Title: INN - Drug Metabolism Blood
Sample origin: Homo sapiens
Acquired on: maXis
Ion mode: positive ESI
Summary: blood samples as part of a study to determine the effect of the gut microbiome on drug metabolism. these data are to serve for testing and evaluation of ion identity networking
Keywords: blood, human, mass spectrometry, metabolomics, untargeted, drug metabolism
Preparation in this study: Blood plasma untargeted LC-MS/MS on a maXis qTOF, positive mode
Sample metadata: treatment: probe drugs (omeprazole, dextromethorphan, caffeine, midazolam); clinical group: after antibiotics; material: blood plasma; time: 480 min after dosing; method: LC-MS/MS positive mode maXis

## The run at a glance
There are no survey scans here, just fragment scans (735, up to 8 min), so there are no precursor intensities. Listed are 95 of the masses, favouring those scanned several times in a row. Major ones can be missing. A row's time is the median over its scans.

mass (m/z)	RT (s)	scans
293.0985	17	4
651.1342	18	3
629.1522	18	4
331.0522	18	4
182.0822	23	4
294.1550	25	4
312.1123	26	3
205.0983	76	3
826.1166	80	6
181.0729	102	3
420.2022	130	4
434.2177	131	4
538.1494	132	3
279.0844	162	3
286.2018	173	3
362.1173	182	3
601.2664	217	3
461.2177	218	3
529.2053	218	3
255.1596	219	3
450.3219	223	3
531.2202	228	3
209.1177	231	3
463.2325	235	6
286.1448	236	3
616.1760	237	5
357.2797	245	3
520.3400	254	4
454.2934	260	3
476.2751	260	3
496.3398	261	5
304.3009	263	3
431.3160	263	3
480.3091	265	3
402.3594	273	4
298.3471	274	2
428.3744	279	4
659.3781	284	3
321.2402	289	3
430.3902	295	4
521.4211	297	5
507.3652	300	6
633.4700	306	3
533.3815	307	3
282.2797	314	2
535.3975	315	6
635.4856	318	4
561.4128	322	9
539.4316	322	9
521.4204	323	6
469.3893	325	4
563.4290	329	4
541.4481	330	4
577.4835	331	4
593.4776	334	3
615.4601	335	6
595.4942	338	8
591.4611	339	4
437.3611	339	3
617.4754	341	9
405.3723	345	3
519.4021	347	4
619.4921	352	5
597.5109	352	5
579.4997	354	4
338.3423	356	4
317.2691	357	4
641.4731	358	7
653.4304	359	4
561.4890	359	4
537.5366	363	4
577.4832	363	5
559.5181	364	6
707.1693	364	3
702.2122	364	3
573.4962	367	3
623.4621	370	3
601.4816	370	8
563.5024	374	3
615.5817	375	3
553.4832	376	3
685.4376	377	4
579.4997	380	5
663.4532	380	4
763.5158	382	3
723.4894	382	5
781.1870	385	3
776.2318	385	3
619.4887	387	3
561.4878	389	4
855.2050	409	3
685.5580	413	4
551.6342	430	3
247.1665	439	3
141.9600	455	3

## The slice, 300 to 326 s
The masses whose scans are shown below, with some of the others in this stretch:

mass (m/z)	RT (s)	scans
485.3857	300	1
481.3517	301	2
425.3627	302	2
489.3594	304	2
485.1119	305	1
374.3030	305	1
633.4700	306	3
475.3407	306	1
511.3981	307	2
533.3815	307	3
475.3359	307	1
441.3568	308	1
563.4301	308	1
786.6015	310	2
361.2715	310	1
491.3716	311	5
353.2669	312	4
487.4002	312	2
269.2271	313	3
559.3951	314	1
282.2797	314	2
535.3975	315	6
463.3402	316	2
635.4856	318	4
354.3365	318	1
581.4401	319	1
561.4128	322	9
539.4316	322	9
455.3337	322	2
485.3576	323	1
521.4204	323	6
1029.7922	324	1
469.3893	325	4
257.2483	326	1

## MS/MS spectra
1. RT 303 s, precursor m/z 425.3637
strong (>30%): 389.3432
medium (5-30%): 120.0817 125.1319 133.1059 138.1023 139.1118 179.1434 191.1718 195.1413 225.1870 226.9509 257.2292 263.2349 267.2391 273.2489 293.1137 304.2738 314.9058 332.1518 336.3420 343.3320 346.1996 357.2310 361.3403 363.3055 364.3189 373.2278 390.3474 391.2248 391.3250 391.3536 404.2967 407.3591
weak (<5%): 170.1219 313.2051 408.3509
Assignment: Likely formula C26H48O4 ([M+H]+, ion C26H49O4+). A better scan would help confirm this.
Assigned peaks:
391.3250: C25H43O3+
389.3432: C26H45O2+ (2 H2O lost)
263.2349: C18H31O+
225.1870: C14H25O2+
179.1434: C12H19O+
139.1118: C9H15O+
125.1319: C9H17+

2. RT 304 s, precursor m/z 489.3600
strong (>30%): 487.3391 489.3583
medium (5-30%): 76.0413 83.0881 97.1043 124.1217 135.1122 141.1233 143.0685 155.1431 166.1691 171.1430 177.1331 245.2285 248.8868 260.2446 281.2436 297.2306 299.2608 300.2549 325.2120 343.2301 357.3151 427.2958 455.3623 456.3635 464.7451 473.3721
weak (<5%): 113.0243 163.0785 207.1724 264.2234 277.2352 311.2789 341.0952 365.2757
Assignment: Composition C30H49O5+; not identified further. A better scan would help confirm this.

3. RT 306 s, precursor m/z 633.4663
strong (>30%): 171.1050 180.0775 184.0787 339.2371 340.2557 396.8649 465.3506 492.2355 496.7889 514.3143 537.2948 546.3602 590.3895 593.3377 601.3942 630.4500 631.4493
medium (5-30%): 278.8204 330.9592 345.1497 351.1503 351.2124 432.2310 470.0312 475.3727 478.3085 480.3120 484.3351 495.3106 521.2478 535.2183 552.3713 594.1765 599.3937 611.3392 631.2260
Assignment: Tentative composition C36H66NaO7+. A better scan would help confirm this.

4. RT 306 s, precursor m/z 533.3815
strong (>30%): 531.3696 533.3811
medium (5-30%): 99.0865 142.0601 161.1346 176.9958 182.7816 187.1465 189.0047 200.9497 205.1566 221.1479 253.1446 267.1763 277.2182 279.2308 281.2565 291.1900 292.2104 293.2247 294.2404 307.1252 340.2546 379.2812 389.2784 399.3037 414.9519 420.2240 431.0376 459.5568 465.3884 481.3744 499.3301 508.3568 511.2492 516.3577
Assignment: Ranked ion formulas (unconfirmed): C27H53N2O8+, score 0.36. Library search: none.

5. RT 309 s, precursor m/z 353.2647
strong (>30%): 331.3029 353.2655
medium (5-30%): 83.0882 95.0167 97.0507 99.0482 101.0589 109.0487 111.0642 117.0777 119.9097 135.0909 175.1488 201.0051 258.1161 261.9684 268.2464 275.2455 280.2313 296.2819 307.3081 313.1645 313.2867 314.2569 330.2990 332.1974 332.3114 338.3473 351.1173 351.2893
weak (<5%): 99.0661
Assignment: Tentative composition C19H38NaO4+. Another ion of the same compound would help confirm this. Much of the strong signal is not assigned to this ion.

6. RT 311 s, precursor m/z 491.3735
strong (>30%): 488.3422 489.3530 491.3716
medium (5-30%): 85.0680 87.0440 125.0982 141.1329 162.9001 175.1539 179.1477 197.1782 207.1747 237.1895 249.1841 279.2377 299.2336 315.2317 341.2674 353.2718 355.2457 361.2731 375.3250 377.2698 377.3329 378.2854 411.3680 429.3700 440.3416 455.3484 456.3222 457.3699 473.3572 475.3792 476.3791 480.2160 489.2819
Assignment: Tentative composition C30H51O5+.

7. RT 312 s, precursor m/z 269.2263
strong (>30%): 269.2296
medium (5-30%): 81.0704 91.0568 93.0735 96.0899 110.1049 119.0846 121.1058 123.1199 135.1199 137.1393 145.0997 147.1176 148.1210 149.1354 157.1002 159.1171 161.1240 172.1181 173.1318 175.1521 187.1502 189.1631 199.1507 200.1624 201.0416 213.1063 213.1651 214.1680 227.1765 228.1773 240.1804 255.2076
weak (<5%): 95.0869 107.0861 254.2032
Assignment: Tentative composition C20H29+.

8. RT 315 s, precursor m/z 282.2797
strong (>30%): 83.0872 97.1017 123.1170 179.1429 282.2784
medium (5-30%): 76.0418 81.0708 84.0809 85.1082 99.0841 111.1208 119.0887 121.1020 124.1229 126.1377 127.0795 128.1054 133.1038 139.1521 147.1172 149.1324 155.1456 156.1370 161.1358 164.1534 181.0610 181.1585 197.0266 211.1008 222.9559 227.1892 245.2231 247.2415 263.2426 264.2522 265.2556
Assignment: Tentative composition C18H36NO+.

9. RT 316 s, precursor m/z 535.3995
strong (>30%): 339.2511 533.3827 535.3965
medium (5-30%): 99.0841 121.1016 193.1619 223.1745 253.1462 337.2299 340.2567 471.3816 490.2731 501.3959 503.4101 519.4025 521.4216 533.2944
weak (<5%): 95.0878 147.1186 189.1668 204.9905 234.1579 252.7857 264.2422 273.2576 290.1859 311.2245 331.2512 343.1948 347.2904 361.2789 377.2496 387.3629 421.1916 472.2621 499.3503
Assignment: Tentative composition C32H55O6+. A better scan would help confirm this.

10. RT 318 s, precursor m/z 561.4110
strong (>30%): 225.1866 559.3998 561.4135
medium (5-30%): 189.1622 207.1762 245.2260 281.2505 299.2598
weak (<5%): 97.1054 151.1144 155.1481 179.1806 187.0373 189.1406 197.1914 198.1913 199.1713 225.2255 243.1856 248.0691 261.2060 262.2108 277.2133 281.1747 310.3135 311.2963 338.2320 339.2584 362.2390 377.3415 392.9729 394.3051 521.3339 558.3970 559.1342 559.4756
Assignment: Tentative composition C32H58NaO6+. A better scan would help confirm this.
Assigned peaks:
561.4135: precursor
311.2963: C20H39O2+
299.2598: C18H35O3+
281.2505: C18H33O2+
261.2060: C14H29O4+
225.1866: C14H25O2+
207.1762: C14H23O+
199.1713: C12H23O2+
197.1914: C13H25O+
179.1806: C13H23+

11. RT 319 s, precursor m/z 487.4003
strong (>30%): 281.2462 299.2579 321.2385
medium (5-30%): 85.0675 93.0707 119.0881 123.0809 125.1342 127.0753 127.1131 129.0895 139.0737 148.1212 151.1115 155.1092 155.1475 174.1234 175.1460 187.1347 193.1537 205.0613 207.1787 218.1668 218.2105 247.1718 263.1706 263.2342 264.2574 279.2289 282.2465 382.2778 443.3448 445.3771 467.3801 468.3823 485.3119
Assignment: Tentative composition C28H55O6+.

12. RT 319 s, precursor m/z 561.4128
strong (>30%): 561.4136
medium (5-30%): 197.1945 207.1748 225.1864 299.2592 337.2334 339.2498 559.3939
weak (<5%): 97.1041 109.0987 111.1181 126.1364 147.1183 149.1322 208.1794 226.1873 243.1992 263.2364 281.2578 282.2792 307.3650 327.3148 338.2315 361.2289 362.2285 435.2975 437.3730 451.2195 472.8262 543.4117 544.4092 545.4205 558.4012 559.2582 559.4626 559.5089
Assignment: Tentative composition C32H58NaO6+. A better scan would help confirm this.
Assigned peaks:
561.4136: precursor
437.3730: C29H50NaO+
337.2334: C18H34NaO4+
299.2592: C18H35O3+
225.1864: C14H25O2+
207.1748: C14H23O+
149.1322: C11H17+
147.1183: C11H15+
111.1181: C8H15+

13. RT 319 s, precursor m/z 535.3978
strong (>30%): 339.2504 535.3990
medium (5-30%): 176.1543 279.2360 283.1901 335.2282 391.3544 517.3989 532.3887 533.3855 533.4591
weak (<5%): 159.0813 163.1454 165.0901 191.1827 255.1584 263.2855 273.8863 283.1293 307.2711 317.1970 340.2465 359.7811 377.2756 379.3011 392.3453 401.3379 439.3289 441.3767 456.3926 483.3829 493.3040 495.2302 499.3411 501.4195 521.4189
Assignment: Tentative composition C32H55O6+. A better scan would help confirm this.
Assigned peaks:
535.3990: precursor
441.3767: C30H49O2+ (C2H6O4 lost)
401.3379: C27H45O2+
391.3544: C26H47O2+
339.2504: C20H35O4+
317.1970: C16H29O6+
283.1901: C16H27O4+
255.1584: C14H23O4+
165.0901: C10H13O2+
159.0813: C11H11O+

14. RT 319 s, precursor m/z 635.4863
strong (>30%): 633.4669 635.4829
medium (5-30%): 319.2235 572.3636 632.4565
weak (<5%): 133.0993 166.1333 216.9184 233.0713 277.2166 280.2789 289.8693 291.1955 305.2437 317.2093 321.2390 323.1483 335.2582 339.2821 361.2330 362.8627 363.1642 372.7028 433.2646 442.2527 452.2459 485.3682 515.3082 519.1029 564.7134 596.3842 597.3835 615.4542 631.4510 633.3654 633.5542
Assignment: Ranked ion formulas (unconfirmed): C36H68NaO7+, score 0.09. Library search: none.

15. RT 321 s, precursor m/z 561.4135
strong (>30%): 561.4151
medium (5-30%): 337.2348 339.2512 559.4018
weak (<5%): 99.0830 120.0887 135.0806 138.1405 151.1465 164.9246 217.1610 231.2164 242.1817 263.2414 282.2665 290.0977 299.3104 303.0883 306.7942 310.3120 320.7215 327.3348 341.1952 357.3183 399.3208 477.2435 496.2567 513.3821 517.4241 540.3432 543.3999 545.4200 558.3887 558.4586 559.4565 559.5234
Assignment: Tentative composition C32H58NaO6+. A better scan would help confirm this.

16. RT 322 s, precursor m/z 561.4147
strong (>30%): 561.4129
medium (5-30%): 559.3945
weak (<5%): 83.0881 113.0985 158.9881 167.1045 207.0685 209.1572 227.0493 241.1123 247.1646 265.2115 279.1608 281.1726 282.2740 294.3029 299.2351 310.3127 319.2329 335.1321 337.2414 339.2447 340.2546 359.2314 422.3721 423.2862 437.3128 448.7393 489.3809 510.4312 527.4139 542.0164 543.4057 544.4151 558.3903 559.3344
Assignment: Tentative composition C32H58NaO6+. A better scan would help confirm this.

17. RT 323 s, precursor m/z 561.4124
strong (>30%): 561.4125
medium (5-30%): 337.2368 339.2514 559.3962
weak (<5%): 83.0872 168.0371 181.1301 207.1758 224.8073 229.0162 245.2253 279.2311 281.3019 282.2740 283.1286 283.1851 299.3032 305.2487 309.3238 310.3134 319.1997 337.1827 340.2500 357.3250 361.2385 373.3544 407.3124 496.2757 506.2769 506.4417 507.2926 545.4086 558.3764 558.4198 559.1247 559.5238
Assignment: Tentative composition C32H58NaO6+. A better scan would help confirm this.

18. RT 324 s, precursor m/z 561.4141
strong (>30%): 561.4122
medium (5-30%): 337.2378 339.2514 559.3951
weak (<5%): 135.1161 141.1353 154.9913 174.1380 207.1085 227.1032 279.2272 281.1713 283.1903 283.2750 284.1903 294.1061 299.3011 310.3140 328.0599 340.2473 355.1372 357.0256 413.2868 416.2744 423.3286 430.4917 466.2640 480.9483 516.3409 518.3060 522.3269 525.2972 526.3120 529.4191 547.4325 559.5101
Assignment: Tentative composition C32H58NaO6+. A better scan would help confirm this.

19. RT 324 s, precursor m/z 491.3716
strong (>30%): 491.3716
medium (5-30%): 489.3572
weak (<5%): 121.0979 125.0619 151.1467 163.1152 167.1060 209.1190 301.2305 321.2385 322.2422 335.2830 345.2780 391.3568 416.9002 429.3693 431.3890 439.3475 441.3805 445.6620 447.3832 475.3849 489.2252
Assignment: Tentative composition C30H51O5+. A better scan would help confirm this.

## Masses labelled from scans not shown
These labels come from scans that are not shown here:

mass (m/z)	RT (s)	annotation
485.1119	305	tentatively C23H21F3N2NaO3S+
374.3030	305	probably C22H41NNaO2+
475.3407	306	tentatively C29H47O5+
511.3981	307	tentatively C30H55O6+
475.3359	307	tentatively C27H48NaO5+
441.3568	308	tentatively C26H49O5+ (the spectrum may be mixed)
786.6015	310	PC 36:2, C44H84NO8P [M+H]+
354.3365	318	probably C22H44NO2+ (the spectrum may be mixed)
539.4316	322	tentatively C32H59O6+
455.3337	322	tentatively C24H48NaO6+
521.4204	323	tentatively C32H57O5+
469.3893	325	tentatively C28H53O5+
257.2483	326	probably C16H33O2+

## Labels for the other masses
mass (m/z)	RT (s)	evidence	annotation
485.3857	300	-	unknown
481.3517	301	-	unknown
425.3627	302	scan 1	probably C26H48O4 [M+H]+
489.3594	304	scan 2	probably C30H49O5+
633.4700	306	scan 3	tentatively C36H66NaO7+
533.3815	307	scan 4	unknown
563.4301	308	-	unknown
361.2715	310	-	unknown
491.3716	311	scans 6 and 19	tentatively C30H51O5+
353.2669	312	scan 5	tentatively C19H38NaO4+ (the spectrum may be mixed)
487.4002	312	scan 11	tentatively C28H55O6+
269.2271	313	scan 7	tentatively C20H29+
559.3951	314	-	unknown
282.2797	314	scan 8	tentatively C18H36NO+
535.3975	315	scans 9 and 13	tentatively C32H55O6+
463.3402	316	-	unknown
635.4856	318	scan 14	unknown
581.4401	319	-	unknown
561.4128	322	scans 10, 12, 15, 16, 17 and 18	tentatively C32H58NaO6+
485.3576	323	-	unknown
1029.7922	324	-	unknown